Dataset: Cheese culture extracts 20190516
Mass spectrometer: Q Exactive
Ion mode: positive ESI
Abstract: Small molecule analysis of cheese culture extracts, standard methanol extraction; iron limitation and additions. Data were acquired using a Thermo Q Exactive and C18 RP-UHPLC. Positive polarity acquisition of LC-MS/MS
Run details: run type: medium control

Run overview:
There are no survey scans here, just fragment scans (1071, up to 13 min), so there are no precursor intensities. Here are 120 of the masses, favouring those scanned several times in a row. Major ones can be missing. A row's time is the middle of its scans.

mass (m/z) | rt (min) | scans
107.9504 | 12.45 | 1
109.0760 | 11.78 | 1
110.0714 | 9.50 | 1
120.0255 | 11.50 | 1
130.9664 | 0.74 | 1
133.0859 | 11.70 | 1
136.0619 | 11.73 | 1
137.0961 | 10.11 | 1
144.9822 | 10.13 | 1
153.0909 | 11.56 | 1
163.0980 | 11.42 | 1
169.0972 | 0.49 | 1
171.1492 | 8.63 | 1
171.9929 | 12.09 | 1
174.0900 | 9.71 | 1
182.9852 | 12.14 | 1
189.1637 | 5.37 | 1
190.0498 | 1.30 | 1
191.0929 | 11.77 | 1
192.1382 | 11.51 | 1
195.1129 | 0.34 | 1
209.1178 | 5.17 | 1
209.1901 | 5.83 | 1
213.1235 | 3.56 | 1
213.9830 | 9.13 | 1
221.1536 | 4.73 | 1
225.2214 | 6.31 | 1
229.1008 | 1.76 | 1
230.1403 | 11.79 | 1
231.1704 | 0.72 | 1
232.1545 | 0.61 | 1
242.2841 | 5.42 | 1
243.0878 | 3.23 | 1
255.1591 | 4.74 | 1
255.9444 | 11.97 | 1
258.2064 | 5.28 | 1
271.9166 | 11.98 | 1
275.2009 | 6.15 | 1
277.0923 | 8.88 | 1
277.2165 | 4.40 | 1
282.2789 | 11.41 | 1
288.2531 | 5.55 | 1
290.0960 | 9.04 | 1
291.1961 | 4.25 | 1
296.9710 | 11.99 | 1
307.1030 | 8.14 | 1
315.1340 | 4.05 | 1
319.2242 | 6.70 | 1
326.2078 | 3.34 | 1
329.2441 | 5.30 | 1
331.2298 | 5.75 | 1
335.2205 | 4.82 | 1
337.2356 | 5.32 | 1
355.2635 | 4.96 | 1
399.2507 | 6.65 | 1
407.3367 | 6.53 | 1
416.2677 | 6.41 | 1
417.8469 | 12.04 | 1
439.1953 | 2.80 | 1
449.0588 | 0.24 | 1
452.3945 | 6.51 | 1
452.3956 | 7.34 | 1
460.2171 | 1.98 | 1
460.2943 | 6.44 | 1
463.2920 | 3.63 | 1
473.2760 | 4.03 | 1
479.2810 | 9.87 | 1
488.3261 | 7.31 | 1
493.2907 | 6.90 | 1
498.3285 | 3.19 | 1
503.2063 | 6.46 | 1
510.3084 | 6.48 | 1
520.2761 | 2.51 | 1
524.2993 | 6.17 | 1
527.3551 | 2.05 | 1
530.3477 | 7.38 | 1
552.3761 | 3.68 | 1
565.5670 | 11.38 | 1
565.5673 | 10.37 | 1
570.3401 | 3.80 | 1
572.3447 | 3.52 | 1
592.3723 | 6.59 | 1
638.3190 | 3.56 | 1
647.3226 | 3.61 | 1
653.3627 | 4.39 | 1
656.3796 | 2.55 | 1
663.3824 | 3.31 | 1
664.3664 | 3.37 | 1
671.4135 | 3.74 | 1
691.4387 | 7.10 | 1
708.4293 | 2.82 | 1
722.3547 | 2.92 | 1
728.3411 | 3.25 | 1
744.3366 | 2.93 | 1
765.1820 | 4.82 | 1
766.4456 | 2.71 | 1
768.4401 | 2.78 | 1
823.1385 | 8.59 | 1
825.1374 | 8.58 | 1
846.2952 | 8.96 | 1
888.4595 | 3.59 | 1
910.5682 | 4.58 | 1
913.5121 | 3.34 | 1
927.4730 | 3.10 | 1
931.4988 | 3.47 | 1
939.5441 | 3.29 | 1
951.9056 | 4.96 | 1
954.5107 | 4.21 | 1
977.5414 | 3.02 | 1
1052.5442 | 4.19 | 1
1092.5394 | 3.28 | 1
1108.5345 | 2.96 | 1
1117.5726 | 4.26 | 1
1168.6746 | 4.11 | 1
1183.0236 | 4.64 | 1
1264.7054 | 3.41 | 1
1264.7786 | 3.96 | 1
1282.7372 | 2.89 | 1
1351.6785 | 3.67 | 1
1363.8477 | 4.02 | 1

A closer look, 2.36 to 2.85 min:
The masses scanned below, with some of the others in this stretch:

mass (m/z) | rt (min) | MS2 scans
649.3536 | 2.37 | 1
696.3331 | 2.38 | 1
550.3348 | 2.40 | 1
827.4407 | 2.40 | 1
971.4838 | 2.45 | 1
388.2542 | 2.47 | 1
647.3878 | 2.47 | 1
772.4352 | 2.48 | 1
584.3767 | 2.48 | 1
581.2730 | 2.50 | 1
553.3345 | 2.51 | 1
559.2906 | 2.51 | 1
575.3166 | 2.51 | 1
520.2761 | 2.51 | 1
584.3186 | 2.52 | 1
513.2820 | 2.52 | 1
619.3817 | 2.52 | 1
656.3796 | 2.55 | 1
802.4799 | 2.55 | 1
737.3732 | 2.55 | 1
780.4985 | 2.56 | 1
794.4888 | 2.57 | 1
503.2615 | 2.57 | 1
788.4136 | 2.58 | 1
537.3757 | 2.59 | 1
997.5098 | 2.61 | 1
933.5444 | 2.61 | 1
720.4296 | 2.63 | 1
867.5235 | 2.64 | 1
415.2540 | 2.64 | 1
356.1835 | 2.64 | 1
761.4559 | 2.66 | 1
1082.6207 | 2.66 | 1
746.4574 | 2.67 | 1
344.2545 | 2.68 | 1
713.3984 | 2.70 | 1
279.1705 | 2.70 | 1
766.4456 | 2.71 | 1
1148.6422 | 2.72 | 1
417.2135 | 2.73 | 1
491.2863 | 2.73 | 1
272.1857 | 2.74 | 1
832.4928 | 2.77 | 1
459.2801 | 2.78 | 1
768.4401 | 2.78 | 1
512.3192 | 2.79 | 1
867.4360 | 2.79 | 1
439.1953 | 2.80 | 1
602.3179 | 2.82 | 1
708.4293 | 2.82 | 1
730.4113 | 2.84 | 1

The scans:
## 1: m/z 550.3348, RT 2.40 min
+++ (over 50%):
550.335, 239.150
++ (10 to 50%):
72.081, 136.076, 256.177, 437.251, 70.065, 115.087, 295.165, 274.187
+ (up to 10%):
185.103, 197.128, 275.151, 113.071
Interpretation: Ion C26H44N7O6+, likely [M+H]+ of C26H43N7O6; structure open. Estimated probability 0.99. Class: Polypeptides.
Possible structures for C26H43N7O6 [M+H]+ (probability):
- CC(C)CC(NC(=O)C(Cc1ccc(O)cc1)NC(=O)C(CCCN=C(N)N)NC(=O)C(N)C(C)C)C(=O)O 0.12
- CCC(C)C(NC(=O)C(Cc1ccc(O)cc1)NC(=O)C(CCCNC(=N)N)NC(=O)C(N)C(C)C)C(=O)O (in silico) 0.03
- something else 0.85
Peak formulas, by exact mass:
- m/z 550.335 C26H44N7O6+ precursor
- m/z 437.251 C20H33N6O5+
- m/z 295.165 C15H23N2O4+
- m/z 275.151 C14H19N4O2+
- m/z 274.187 C11H24N5O3+
- m/z 256.177 C11H22N5O2+
- m/z 239.150 C11H19N4O2+
- m/z 197.128 C10H17N2O2+
- m/z 185.103 C7H13N4O2+
- m/z 136.076 C8H10NO+
- m/z 115.087 C5H11N2O+
- m/z 113.071 C5H9N2O+
- m/z 72.081 C4H10N+
- m/z 70.065 C4H8N+

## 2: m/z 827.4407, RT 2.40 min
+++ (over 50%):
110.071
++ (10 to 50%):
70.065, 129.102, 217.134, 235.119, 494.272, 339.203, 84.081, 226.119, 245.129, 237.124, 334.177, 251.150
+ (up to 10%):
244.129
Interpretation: Fragments with one fitting formula: 129.102 C6H13N2O+, 110.071 C5H8N3+, 84.081 C5H10N+, 70.065 C4H8N+. Often a marker: 110.071 (histidine immonium), 84.081 (lysine or pipecolate immonium), 70.065 (proline immonium); isomers are possible.

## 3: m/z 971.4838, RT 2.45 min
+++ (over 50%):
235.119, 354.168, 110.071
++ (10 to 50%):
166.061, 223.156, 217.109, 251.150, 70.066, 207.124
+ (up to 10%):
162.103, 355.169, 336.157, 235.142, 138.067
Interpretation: Tentative composition C46H63N14O10+. Estimated probability 0.51.
Peak formulas, by exact mass:
- m/z 354.168 C17H20N7O2+
- m/z 336.157 C17H18N7O+
- m/z 251.150 C12H19N4O2+
- m/z 235.142 C9H15N8+
- m/z 235.119 C11H15N4O2+
- m/z 223.156 C11H19N4O+
- m/z 217.109 C11H13N4O+
- m/z 207.124 C10H15N4O+
- m/z 166.061 C7H8N3O2+
- m/z 162.103 C9H12N3+
- m/z 138.067 C6H8N3O+
- m/z 110.071 C5H8N3+
- m/z 70.066 C4H8N+

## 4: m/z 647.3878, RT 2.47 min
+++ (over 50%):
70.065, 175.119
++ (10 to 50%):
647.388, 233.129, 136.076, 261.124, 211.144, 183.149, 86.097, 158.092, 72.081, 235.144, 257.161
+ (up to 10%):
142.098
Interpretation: Ion C31H51N8O7+, likely [M+H]+ of C31H50N8O7; structure open. Estimated probability 0.74.
Possible structures for C31H50N8O7 [M+H]+ (probability):
- CC(C)CC(NC(=O)C(Cc1ccc(O)cc1)NC(=O)C1CCCN1C(=O)C(N)C(C)C)C(=O)NC(CCCN=C(N)N)C(=O)O 0.07
- CC(C)CC(NC(=O)C(Cc1ccc(O)cc1)NC(=O)C(N)C(C)C)C(=O)N1CCCC1C(=O)NC(CCCN=C(N)N)C(=O)O 0.07
- CCC(C)C(NC(=O)C(Cc1ccc(O)cc1)NC(=O)C1CCCN1C(=O)C(N)C(C)C)C(=O)NC(CCCNC(=N)N)C(=O)O (in silico) 0.04
- CC(C)CC(NC(=O)C(Cc1ccc(O)cc1)NC(=O)C(N)CCCN=C(N)N)C(=O)N1CCCC1C(=O)NC(C(=O)O)C(C)C 0.04
- something else 0.78
Peak formulas, by exact mass:
- m/z 647.388 C31H51N8O7+ precursor
- m/z 261.124 C14H17N2O3+
- m/z 257.161 C11H21N4O3+
- m/z 235.144 C13H19N2O2+
- m/z 233.129 C13H17N2O2+
- m/z 211.144 C11H19N2O2+
- m/z 183.149 C10H19N2O+
- m/z 175.119 C6H15N4O2+
- m/z 158.092 C6H12N3O2+
- m/z 142.098 C6H12N3O+
- m/z 136.076 C8H10NO+
- m/z 86.097 C5H12N+
- m/z 72.081 C4H10N+
- m/z 70.065 C4H8N+

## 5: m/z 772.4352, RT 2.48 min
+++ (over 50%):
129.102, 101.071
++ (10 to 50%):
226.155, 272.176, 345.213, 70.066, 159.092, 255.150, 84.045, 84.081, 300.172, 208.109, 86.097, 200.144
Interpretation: Tentative composition C37H58N9O9+. Estimated probability 0.55.
Peak formulas, by exact mass:
- m/z 345.213 C15H29N4O5+
- m/z 300.172 C17H22N3O2+
- m/z 272.176 C16H22N3O+
- m/z 255.150 C16H19N2O+
- m/z 226.155 C11H20N3O2+
- m/z 208.109 C10H14N3O2+
- m/z 200.144 C14H18N+
- m/z 159.092 C10H11N2+
- m/z 129.102 C6H13N2O+
- m/z 101.071 C4H9N2O+
- m/z 86.097 C5H12N+
- m/z 84.081 C5H10N+
- m/z 84.045 C4H6NO+
- m/z 70.066 C4H8N+

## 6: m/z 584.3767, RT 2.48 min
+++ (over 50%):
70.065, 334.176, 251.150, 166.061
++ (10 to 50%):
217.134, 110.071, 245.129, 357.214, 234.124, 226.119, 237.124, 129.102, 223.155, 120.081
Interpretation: Tentative composition C27H50N7O7+. Estimated probability 0.53.
Peak formulas, by exact mass:
- m/z 357.214 C16H29N4O5+
- m/z 334.176 C17H24N3O4+
- m/z 251.150 C12H19N4O2+
- m/z 245.129 C14H17N2O2+
- m/z 237.124 C12H17N2O3+
- m/z 234.124 C12H16N3O2+
- m/z 226.119 C10H16N3O3+
- m/z 223.155 C11H19N4O+
- m/z 217.134 C13H17N2O+
- m/z 166.061 C7H8N3O2+
- m/z 129.102 C6H13N2O+
- m/z 120.081 C8H10N+
- m/z 110.071 C5H8N3+
- m/z 70.065 C4H8N+

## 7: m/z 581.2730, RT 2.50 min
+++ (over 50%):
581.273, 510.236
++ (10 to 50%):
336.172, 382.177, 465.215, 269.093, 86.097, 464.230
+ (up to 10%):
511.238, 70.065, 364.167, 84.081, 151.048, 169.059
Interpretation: Ion C24H42N6NaO7S+, likely [M+Na]+ of C24H42N6O7S; structure open. Estimated probability 0.93. Class: Polypeptides. This ion alone may not settle the call.
Peak formulas, by exact mass:
- m/z 581.273 C24H42N6NaO7S+ precursor
- m/z 510.236 C21H37N5NaO6S+
- m/z 465.215 C20H34N4NaO5S+
- m/z 464.230 C20H35N5NaO4S+
- m/z 169.059 C5H10N2NaO3+
- m/z 151.048 C5H8N2NaO2+
- m/z 86.097 C5H12N+
- m/z 84.081 C5H10N+
- m/z 70.065 C4H8N+

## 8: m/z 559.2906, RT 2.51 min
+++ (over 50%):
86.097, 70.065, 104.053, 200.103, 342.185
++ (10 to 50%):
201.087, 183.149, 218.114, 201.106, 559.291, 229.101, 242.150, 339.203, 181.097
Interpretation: Comes out with scan 7, and together they fit one molecule, C24H42N6O7S, as [M+Na]+ there and [M+H]+ here. So this ion is probably C24H43N6O7S+.
Possible structures for C24H42N6O7S [M+H]+ (probability):
- CCC(C)C(NC(=O)C1CCCN1C(=O)C(N)CCSC)C(=O)NC(CCC(N)=O)C(=O)NC(C)C(=O)O 0.29
- CSCCC(N)C(=O)N1CCCC1C(=O)NC(CC(C)C)C(=O)NC(CCC(N)=O)C(=O)NC(C)C(=O)O (in silico) 0.05
- something else 0.66
Peak formulas, by exact mass:
- m/z 559.291 C24H43N6O7S+ precursor
- m/z 342.185 C16H28N3O3S+
- m/z 339.203 C16H27N4O4+
- m/z 242.150 C11H20N3O3+
- m/z 218.114 C8H16N3O4+
- m/z 201.106 C9H17N2OS+
- m/z 201.087 C8H13N2O4+
- m/z 200.103 C8H14N3O3+
- m/z 183.149 C10H19N2O+
- m/z 181.097 C9H13N2O2+
- m/z 104.053 C4H10NS+
- m/z 86.097 C5H12N+
- m/z 70.065 C4H8N+

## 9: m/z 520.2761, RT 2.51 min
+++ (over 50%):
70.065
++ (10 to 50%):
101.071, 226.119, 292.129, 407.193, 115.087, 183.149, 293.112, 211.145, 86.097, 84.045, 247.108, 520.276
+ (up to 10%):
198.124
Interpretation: Ion C25H38N5O7+, likely [M+H]+ of C25H37N5O7; structure open. Estimated probability 1.00.
Peak formulas, by exact mass:
- m/z 520.276 C25H38N5O7+ precursor
- m/z 407.193 C19H27N4O6+
- m/z 293.112 C12H15N5O4+•
- m/z 292.129 C14H18N3O4+
- m/z 247.108 C13H15N2O3+
- m/z 226.119 C10H16N3O3+
- m/z 211.145 C11H19N2O2+
- m/z 198.124 C9H16N3O2+
- m/z 183.149 C10H19N2O+
- m/z 115.087 C5H11N2O+
- m/z 101.071 C4H9N2O+
- m/z 86.097 C5H12N+
- m/z 84.045 C4H6NO+
- m/z 70.065 C4H8N+

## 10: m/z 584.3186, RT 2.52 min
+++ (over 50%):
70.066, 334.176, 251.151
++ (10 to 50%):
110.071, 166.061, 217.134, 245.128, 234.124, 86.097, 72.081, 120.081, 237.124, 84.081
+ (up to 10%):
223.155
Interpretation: Fragments with one fitting formula: 120.081 C8H10N+, 110.071 C5H8N3+, 86.097 C5H12N+, 84.081 C5H10N+, 72.081 C4H10N+, 70.066 C4H8N+. Often a marker: 120.081 (phenylalanine immonium), 110.071 (histidine immonium), 86.097 (leucine or isoleucine immonium); isomers are possible.

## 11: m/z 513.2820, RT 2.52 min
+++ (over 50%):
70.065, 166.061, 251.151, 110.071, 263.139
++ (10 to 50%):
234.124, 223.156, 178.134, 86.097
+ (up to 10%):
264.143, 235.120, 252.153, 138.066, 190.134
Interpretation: Ion C26H37N6O5+, likely [M+H]+ of C26H36N6O5; structure open. Estimated probability 0.98. Class: Polypeptides.
Possible structures for C26H36N6O5 [M+H]+ (probability):
- Angiotensin I/II (5-8), CCC(C)C(N)C(=O)NC(Cc1cnc[nH]1)C(=O)N1CCCC1C(=O)NC(Cc1ccccc1)C(=O)O 0.34
- CC(C)CC(N)C(=O)NC(Cc1cnc[nH]1)C(=O)N1CCCC1C(=O)NC(Cc1ccccc1)C(=O)O (in silico) 0.11
- something else 0.55
Peak formulas, by exact mass:
- m/z 263.139 C14H19N2O3+
- m/z 251.151 C12H19N4O2+
- m/z 235.120 C11H15N4O2+
- m/z 234.124 C12H16N3O2+
- m/z 223.156 C11H19N4O+
- m/z 190.134 C11H16N3+
- m/z 178.134 C10H16N3+
- m/z 166.061 C7H8N3O2+
- m/z 138.066 C6H8N3O+
- m/z 110.071 C5H8N3+
- m/z 86.097 C5H12N+
- m/z 70.065 C4H8N+

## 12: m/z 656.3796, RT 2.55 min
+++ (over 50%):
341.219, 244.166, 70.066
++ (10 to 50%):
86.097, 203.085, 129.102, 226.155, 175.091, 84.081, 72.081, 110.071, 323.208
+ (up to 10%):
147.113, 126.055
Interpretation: Fragments with one fitting formula: 147.113 C6H15N2O2+, 129.102 C6H13N2O+, 126.055 C6H8NO2+, 110.071 C5H8N3+, 86.097 C5H12N+, 84.081 C5H10N+, 72.081 C4H10N+, 70.066 C4H8N+. Often a marker: 86.097 (leucine or isoleucine immonium), 84.081 (lysine or pipecolate immonium), 70.066 (proline immonium); isomers are possible.

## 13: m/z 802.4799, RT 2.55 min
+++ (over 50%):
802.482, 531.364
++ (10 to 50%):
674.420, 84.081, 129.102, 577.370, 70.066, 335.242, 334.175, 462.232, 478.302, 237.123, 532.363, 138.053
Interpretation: Fragments with one fitting formula: 129.102 C6H13N2O+, 84.081 C5H10N+, 70.066 C4H8N+. Often a marker: 84.081 (lysine or pipecolate immonium), 70.066 (proline immonium); isomers are possible.

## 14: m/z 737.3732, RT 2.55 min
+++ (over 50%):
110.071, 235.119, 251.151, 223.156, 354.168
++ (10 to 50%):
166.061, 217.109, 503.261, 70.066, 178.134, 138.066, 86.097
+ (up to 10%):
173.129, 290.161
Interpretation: Ion C35H49N10O8+, likely [M+H]+ of C35H48N10O8; structure open. Estimated probability 0.70.
Peak formulas, by exact mass:
- m/z 503.261 C24H35N6O6+
- m/z 354.168 C17H20N7O2+
- m/z 251.151 C12H19N4O2+
- m/z 235.119 C11H15N4O2+
- m/z 223.156 C11H19N4O+
- m/z 217.109 C11H13N4O+
- m/z 178.134 C10H16N3+
- m/z 173.129 C8H17N2O2+
- m/z 166.061 C7H8N3O2+
- m/z 138.066 C6H8N3O+
- m/z 110.071 C5H8N3+
- m/z 86.097 C5H12N+
- m/z 70.066 C4H8N+

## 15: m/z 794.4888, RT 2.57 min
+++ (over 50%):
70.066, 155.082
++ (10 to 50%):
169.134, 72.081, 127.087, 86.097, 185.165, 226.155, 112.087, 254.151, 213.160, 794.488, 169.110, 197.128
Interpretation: Fragments with one fitting formula: 169.134 C9H17N2O+, 155.082 C7H11N2O2+, 127.087 C6H11N2O+, 112.087 C5H10N3+, 86.097 C5H12N+, 72.081 C4H10N+, 70.066 C4H8N+. Often a marker: 86.097 (leucine or isoleucine immonium), 70.066 (proline immonium); isomers are possible.

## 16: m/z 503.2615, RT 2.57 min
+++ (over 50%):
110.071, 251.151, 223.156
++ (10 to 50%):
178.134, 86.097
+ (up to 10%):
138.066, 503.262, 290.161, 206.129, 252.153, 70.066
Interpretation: Ion C24H35N6O6+, likely [M+H]+ of C24H34N6O6; structure open. Estimated probability 1.00. Class: Polypeptides.
Possible structures for C24H34N6O6 [M+H]+ (probability):
- CCC(C)C(NC(=O)C(N)Cc1cnc[nH]1)C(=O)NC(CO)C(=O)NC(Cc1ccccc1)C(=O)O (in silico) 0.12
- CC(C)CC(NC(=O)C(N)Cc1cnc[nH]1)C(=O)NC(CO)C(=O)NC(Cc1ccccc1)C(=O)O (in silico) 0.03
- something else 0.85
Peak formulas, by exact mass:
- m/z 503.262 C24H35N6O6+ precursor
- m/z 290.161 C14H20N5O2+
- m/z 251.151 C12H19N4O2+
- m/z 223.156 C11H19N4O+
- m/z 206.129 C11H16N3O+
- m/z 178.134 C10H16N3+
- m/z 138.066 C6H8N3O+
- m/z 110.071 C5H8N3+
- m/z 86.097 C5H12N+
- m/z 70.066 C4H8N+

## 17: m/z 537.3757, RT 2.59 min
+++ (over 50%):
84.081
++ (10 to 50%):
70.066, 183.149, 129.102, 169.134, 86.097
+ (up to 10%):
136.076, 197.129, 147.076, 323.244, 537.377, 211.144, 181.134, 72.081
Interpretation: Ion C27H49N6O5+, likely [M+H]+ of C27H48N6O5; structure open. Estimated probability 0.98. Class: Carboxylic acids and derivatives.
Peak formulas, by exact mass:
- m/z 537.377 C27H49N6O5+ precursor
- m/z 323.244 C17H31N4O2+
- m/z 211.144 C11H19N2O2+
- m/z 197.129 C10H17N2O2+
- m/z 183.149 C10H19N2O+
- m/z 181.134 C10H17N2O+
- m/z 169.134 C9H17N2O+
- m/z 147.076 C5H11N2O3+
- m/z 136.076 C8H10NO+
- m/z 129.102 C6H13N2O+
- m/z 86.097 C5H12N+
- m/z 84.081 C5H10N+
- m/z 72.081 C4H10N+
- m/z 70.066 C4H8N+

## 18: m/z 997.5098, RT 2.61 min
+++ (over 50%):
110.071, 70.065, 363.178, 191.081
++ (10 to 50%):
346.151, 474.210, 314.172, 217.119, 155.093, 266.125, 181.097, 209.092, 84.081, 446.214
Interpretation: Ion C46H69N12O13+, likely [M+H]+ of C46H68N12O13; structure open. Estimated probability 0.75.
Peak formulas, by exact mass:
- m/z 217.119 C9H17N2O4+
- m/z 209.092 C10H13N2O3+
- m/z 191.081 C10H11N2O2+
- m/z 181.097 C9H13N2O2+
- m/z 155.093 C6H11N4O+
- m/z 110.071 C5H8N3+
- m/z 84.081 C5H10N+
- m/z 70.065 C4H8N+

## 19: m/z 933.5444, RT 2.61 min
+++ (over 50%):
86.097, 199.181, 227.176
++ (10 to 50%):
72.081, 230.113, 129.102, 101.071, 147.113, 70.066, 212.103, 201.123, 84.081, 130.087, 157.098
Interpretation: Fragments with one fitting formula: 157.098 C7H13N2O2+, 147.113 C6H15N2O2+, 130.087 C6H12NO2+, 129.102 C6H13N2O+, 101.071 C4H9N2O+, 86.097 C5H12N+, 84.081 C5H10N+, 72.081 C4H10N+, 70.066 C4H8N+. Often a marker: 86.097 (leucine or isoleucine immonium), 70.066 (proline immonium); isomers are possible.

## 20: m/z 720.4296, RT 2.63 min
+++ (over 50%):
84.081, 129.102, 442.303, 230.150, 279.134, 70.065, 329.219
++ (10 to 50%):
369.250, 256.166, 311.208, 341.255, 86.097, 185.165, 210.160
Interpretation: [M+H]+ of C35H57N7O9; a weak lead is CCC(C)C(NC(=O)C(NC(=O)C(CCCCN)NC(=O)C(N)C(C)O)C(C)C)C(=O)N1CCCC1C(=O)NC(Cc1ccc(O)cc1)C(=O)O or something close to it. Estimated probability 0.52. Class: Carboxylic acids and derivatives.
Possible structures for C35H57N7O9 [M+H]+ (probability):
- CCC(C)C(NC(=O)C(NC(=O)C(CCCCN)NC(=O)C(N)C(C)O)C(C)C)C(=O)N1CCCC1C(=O)NC(Cc1ccc(O)cc1)C(=O)O 0.14
- something else 0.86
Peak formulas, by exact mass:
- m/z 341.255 C17H33N4O3+
- m/z 329.219 C15H29N4O4+
- m/z 311.208 C15H27N4O3+
- m/z 279.134 C14H19N2O4+
- m/z 256.166 C12H22N3O3+
- m/z 230.150 C10H20N3O3+
- m/z 210.160 C11H20N3O+
- m/z 185.165 C10H21N2O+
- m/z 129.102 C6H13N2O+
- m/z 86.097 C5H12N+
- m/z 84.081 C5H10N+
- m/z 70.065 C4H8N+

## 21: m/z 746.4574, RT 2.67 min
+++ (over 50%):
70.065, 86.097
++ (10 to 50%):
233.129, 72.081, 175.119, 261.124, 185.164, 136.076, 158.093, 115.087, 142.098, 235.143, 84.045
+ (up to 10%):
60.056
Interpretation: Fragments with one fitting formula: 158.093 C6H12N3O2+, 142.098 C6H12N3O+, 136.076 C8H10NO+, 115.087 C5H11N2O+, 86.097 C5H12N+, 84.045 C4H6NO+, 72.081 C4H10N+, 70.065 C4H8N+. Often a marker: 136.076 (tyrosine immonium), 86.097 (leucine or isoleucine immonium), 70.065 (proline immonium); isomers are possible.

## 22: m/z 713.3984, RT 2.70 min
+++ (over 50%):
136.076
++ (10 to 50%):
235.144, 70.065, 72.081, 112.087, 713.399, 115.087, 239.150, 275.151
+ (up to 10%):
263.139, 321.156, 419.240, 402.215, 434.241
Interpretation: Ion C35H53N8O8+, likely [M+H]+ of C35H52N8O8; structure open. Estimated probability 0.79.
Possible structures for C35H52N8O8 [M+H]+ (probability):
- CC(C)CC(NC(=O)C(N)CCCN=C(N)N)C(=O)NC(Cc1ccc(O)cc1)C(=O)NC(C(=O)NC(Cc1ccc(O)cc1)C(=O)O)C(C)C 0.05
- CC(C)CC(NC(=O)C(Cc1ccc(O)cc1)NC(=O)C(N)Cc1ccc(O)cc1)C(=O)NC(C(=O)NC(CCCN=C(N)N)C(=O)O)C(C)C 0.04
- CCC(C)C(NC(=O)C(N)CCCNC(=N)N)C(=O)NC(Cc1ccc(O)cc1)C(=O)NC(C(=O)NC(Cc1ccc(O)cc1)C(=O)O)C(C)C (in silico) 0.03
- CC(C)CC(NC(=O)C(CCCNC(=N)N)NC(=O)C(Cc1ccc(O)cc1)NC(=O)C(Cc1ccc(O)cc1)NC(=O)C(N)C(C)C)C(=O)O (in silico) 0.03
- something else 0.85
Peak formulas, by exact mass:
- m/z 713.399 C35H53N8O8+ precursor
- m/z 434.241 C21H32N5O5+
- m/z 402.215 C20H28N5O4+
- m/z 275.151 C14H19N4O2+
- m/z 263.139 C14H19N2O3+
- m/z 239.150 C11H19N4O2+
- m/z 235.144 C13H19N2O2+
- m/z 136.076 C8H10NO+
- m/z 115.087 C5H11N2O+
- m/z 112.087 C5H10N3+
- m/z 72.081 C4H10N+
- m/z 70.065 C4H8N+

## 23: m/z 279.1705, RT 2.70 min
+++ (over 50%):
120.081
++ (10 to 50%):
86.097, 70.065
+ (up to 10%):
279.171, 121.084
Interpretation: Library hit: H-Phe-Leu-OH; C15H22N2O3; [M+H]+; N(C(=O)C(N)Cc1ccccc1)C(CC(C)C)C(=O)O. Alternative with the same formula: Phenylalanylisoleucine (CCC(C)C(NC(=O)C(N)Cc1ccccc1)C(=O)O). (Carboxylic acids and derivatives).
Peak formulas, by exact mass:
- m/z 279.171 C15H23N2O3+ precursor
- m/z 120.081 C8H10N+
- m/z 86.097 C5H12N+
- m/z 70.065 C4H8N+

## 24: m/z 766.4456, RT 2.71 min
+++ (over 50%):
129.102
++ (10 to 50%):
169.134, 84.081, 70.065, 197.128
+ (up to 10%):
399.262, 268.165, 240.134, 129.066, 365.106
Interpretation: Fragments with one fitting formula: 169.134 C9H17N2O+, 129.102 C6H13N2O+, 84.081 C5H10N+, 70.065 C4H8N+. Often a marker: 84.081 (lysine or pipecolate immonium), 70.065 (proline immonium); isomers are possible.

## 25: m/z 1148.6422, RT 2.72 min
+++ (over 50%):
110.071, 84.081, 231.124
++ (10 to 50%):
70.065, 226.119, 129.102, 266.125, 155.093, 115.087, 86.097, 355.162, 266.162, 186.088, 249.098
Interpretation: Fragments with one fitting formula: 155.093 C6H11N4O+, 129.102 C6H13N2O+, 115.087 C5H11N2O+, 110.071 C5H8N3+, 86.097 C5H12N+, 84.081 C5H10N+, 70.065 C4H8N+. Often a marker: 110.071 (histidine immonium), 86.097 (leucine or isoleucine immonium), 84.081 (lysine or pipecolate immonium); isomers are possible.

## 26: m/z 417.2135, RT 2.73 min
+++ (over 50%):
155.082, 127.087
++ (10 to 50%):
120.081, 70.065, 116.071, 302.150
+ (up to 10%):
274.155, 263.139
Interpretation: Ion C21H29N4O5+, likely [M+H]+ of C21H28N4O5; structure open. Estimated probability 1.00. Class: Polypeptides.
Possible structures for C21H28N4O5 [M+H]+ (probability):
- NCC(=O)N1CCCC1C(=O)NC(Cc1ccccc1)C(=O)N1CCCC1C(=O)O (in silico) 0.21
- something else 0.79
Peak formulas, by exact mass:
- m/z 302.150 C16H20N3O3+
- m/z 274.155 C15H20N3O2+
- m/z 263.139 C14H19N2O3+
- m/z 155.082 C7H11N2O2+
- m/z 127.087 C6H11N2O+
- m/z 120.081 C8H10N+
- m/z 116.071 C5H10NO2+
- m/z 70.065 C4H8N+

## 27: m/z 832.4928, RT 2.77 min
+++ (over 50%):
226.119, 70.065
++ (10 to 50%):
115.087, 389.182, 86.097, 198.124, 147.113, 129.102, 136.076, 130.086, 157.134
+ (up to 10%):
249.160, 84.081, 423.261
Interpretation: Fragments with one fitting formula: 157.134 C8H17N2O+, 147.113 C6H15N2O2+, 136.076 C8H10NO+, 130.086 C6H12NO2+, 129.102 C6H13N2O+, 115.087 C5H11N2O+, 86.097 C5H12N+, 84.081 C5H10N+, 70.065 C4H8N+. Often a marker: 86.097 (leucine or isoleucine immonium), 70.065 (proline immonium); isomers are possible.

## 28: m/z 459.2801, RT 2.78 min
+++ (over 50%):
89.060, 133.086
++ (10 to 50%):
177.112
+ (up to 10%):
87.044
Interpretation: Best structure, with high confidence: decaethylene glycol, OCCOCCOCCOCCOCCOCCOCCOCCOCCOCCO (C20H42O11, [M+H]+). Estimated probability 0.91. Class: Organooxygen compounds.
Possible structures for C20H42O11 [M+H]+ (probability):
- decaethylene glycol, OCCOCCOCCOCCOCCOCCOCCOCCOCCOCCO 0.91
- something else 0.09
Peak formulas, by exact mass:
- m/z 177.112 C8H17O4+ (piece *CCOCCOCCOCCO)
- m/z 133.086 C6H13O3+ (piece *CCOCCOCCO)
- m/z 89.060 C4H9O2+ (piece *CCOCCO)
- m/z 87.044 C4H7O2+

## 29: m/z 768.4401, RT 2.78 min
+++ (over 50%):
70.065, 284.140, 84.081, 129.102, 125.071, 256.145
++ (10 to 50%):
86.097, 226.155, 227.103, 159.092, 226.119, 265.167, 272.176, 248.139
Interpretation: [M+H]+ of C38H57N9O8; a weak lead is CC(C)CC(NC(=O)C(CCC(N)=O)NC(=O)C1CCCN1C(=O)C(N)CCCCN)C(=O)NC(Cc1c[nH]c2ccccc12)C(=O)N1CCCC1C(=O)O or something close to it. Estimated probability 0.52. Class: Polypeptides.
Peak formulas, by exact mass:
- m/z 284.140 C16H18N3O2+
- m/z 272.176 C16H22N3O+
- m/z 265.167 C13H21N4O2+
- m/z 256.145 C15H18N3O+
- m/z 248.139 C13H18N3O2+
- m/z 227.103 C10H15N2O4+
- m/z 226.155 C11H20N3O2+
- m/z 226.119 C10H16N3O3+
- m/z 159.092 C10H11N2+
- m/z 129.102 C6H13N2O+
- m/z 125.071 C6H9N2O+
- m/z 86.097 C5H12N+
- m/z 84.081 C5H10N+
- m/z 70.065 C4H8N+

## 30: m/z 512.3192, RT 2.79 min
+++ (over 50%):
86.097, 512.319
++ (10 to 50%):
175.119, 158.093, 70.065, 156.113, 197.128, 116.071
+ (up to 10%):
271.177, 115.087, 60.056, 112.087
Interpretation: Ion formula C23H42N7O6+; adduct and structure open. Estimated probability 0.97. Class: Polypeptides.
Peak formulas, by exact mass:
- m/z 512.319 C23H42N7O6+ precursor
- m/z 271.177 C12H23N4O3+
- m/z 197.128 C10H17N2O2+
- m/z 175.119 C6H15N4O2+
- m/z 158.093 C6H12N3O2+
- m/z 156.113 C7H14N3O+
- m/z 116.071 C5H10NO2+
- m/z 115.087 C5H11N2O+
- m/z 112.087 C5H10N3+
- m/z 86.097 C5H12N+
- m/z 70.065 C4H8N+

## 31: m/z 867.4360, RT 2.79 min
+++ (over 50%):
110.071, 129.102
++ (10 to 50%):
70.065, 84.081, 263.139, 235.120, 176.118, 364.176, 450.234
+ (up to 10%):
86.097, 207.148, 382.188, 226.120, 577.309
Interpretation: Ion C41H59N10O11+, likely [M+H]+ of C41H58N10O11; structure open. Estimated probability 0.94.
Peak formulas, by exact mass:
- m/z 382.188 C20H24N5O3+
- m/z 263.139 C14H19N2O3+
- m/z 235.120 C11H15N4O2+
- m/z 226.120 C10H16N3O3+
- m/z 176.118 C10H14N3+
- m/z 129.102 C6H13N2O+
- m/z 110.071 C5H8N3+
- m/z 86.097 C5H12N+
- m/z 84.081 C5H10N+
- m/z 70.065 C4H8N+

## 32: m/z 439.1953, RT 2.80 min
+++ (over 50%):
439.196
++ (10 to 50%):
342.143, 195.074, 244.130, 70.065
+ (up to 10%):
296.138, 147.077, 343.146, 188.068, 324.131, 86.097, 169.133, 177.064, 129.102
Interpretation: Appears at about the same time as scan 26, and the two masses fit one molecule, C21H28N4O5, as [M+H]+ there and [M+Na]+ here. So this ion is probably C21H28N4NaO5+.
Possible structures for C21H28N4O5 [M+Na]+ (probability):
- NCC(=O)N1CCCC1C(=O)NC(Cc1ccccc1)C(=O)N1CCCC1C(=O)O (in silico) 0.16
- something else 0.84
Peak formulas, by exact mass:
- m/z 439.196 C21H28N4NaO5+ precursor
- m/z 342.143 C16H21N3NaO4+
- m/z 324.131 C16H19N3NaO3+
- m/z 296.138 C15H19N3NaO2+
- m/z 244.130 C10H18N3O4+
- m/z 195.074 C7H12N2NaO3+
- m/z 188.068 C9H11NNaO2+
- m/z 177.064 C7H10N2NaO2+
- m/z 169.133 C9H17N2O+
- m/z 147.077 C5H11N2O3+
- m/z 129.102 C6H13N2O+
- m/z 86.097 C5H12N+
- m/z 70.065 C4H8N+

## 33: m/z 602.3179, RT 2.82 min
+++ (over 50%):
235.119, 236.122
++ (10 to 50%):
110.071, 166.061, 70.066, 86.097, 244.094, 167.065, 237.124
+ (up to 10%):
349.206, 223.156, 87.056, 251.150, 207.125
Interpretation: Fragments with one fitting formula: 110.071 C5H8N3+, 87.056 C3H7N2O+, 86.097 C5H12N+, 70.066 C4H8N+. Often a marker: 110.071 (histidine immonium), 86.097 (leucine or isoleucine immonium), 70.066 (proline immonium); isomers are possible.

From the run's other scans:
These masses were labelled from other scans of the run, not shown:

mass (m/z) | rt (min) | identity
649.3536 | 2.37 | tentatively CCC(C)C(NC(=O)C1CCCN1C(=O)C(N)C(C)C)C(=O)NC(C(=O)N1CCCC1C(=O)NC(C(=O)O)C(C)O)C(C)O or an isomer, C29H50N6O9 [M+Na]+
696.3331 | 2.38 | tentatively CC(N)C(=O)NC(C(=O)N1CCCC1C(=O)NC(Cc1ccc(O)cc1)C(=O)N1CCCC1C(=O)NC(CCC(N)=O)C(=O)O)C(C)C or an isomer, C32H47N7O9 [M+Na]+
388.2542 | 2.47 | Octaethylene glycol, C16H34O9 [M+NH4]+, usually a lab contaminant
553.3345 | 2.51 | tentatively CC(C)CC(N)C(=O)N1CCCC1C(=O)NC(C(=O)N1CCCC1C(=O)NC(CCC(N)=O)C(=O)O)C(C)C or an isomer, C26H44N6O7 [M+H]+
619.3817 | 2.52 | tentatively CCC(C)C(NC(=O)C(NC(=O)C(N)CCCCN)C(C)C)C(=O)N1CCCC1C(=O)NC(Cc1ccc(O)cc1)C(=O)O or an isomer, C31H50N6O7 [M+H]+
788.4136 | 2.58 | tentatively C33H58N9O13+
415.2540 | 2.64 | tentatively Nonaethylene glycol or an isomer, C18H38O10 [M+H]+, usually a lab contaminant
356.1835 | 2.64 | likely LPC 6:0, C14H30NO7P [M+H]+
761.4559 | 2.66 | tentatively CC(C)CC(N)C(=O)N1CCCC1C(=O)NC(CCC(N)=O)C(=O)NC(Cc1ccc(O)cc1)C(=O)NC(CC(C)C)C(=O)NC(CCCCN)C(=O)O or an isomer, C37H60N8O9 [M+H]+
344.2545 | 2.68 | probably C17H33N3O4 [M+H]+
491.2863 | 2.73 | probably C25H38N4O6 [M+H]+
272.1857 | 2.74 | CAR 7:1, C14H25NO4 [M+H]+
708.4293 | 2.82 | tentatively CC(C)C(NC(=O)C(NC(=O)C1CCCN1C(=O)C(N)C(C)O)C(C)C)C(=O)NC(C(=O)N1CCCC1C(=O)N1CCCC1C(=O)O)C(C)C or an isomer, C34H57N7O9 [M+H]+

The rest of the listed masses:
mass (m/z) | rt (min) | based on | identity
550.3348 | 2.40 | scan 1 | probably C26H43N7O6 [M+H]+
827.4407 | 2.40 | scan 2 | unlabelled
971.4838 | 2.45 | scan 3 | tentatively C46H63N14O10+
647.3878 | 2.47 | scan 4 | probably C31H50N8O7 [M+H]+
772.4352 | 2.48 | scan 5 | tentatively C37H58N9O9+
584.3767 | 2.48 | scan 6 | tentatively C27H50N7O7+
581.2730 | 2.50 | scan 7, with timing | probably [M+Na]+ of the molecule that gives 559.2906 (C24H42N6O7S)
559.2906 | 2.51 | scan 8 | probably C24H42N6O7S [M+H]+
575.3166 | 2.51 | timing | probably [M+Na]+ of the molecule that gives 553.3345 (C26H44N6O7)
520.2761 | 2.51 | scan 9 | probably C25H37N5O7 [M+H]+
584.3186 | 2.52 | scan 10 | unlabelled
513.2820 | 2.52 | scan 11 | probably C26H36N6O5 [M+H]+
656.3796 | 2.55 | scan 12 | unlabelled
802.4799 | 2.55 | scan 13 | unlabelled
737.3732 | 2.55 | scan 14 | probably C35H48N10O8 [M+H]+
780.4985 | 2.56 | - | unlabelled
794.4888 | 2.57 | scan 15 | unlabelled
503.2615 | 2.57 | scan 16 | probably C24H34N6O6 [M+H]+
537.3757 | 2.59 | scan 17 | probably C27H48N6O5 [M+H]+
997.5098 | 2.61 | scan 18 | probably C46H68N12O13 [M+H]+
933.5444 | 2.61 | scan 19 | unlabelled
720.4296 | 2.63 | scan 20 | tentatively CCC(C)C(NC(=O)C(NC(=O)C(CCCCN)NC(=O)C(N)C(C)O)C(C)C)C(=O)N1CCCC1C(=O)NC(Cc1ccc(O)cc1)C(=O)O or an isomer, C35H57N7O9 [M+H]+
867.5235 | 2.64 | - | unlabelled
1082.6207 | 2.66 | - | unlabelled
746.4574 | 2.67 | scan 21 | unlabelled
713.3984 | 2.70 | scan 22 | probably C35H52N8O8 [M+H]+
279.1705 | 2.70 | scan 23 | putatively H-Phe-Leu-OH or an isomer, C15H22N2O3 [M+H]+
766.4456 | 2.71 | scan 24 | unlabelled
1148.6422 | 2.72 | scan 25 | unlabelled
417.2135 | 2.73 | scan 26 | probably C21H28N4O5 [M+H]+
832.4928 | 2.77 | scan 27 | unlabelled
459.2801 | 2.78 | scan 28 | decaethylene glycol, C20H42O11 [M+H]+, usually a lab contaminant
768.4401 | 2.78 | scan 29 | tentatively CC(C)CC(NC(=O)C(CCC(N)=O)NC(=O)C1CCCN1C(=O)C(N)CCCCN)C(=O)NC(Cc1c[nH]c2ccccc12)C(=O)N1CCCC1C(=O)O or an isomer, C38H57N9O8 [M+H]+
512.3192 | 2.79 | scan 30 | C23H42N7O6+
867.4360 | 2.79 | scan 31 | probably C41H58N10O11 [M+H]+
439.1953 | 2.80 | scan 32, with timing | probably [M+Na]+ of the molecule that gives 417.2135 (C21H28N4O5)
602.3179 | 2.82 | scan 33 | unlabelled
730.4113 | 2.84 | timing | probably [M+Na]+ of the molecule that gives 708.4293 (C34H57N7O9)

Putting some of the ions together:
- At 2.51 min, 2 masses probably come from one molecule, tentatively CC(C)CC(N)C(=O)N1CCCC1C(=O)NC(C(=O)N1CCCC1C(=O)NC(CCC(N)=O)C(=O)O)C(C)C or an isomer (C26H44N6O7): 553.3345 [M+H]+ and 575.3166 [M+Na]+.
- At 2.51 min, 2 masses probably come from one molecule, C24H42N6O7S: 559.2906 [M+H]+ and 581.2730 [M+Na]+.
- At 2.73 min, 2 masses probably come from one molecule, C21H28N4O5: 417.2135 [M+H]+ and 439.1953 [M+Na]+.
- At 2.82 min, 2 masses probably come from one molecule, tentatively CC(C)C(NC(=O)C(NC(=O)C1CCCN1C(=O)C(N)C(C)O)C(C)C)C(=O)NC(C(=O)N1CCCC1C(=O)N1CCCC1C(=O)O)C(C)C or an isomer (C34H57N7O9): 708.4293 [M+H]+ and 730.4113 [M+Na]+.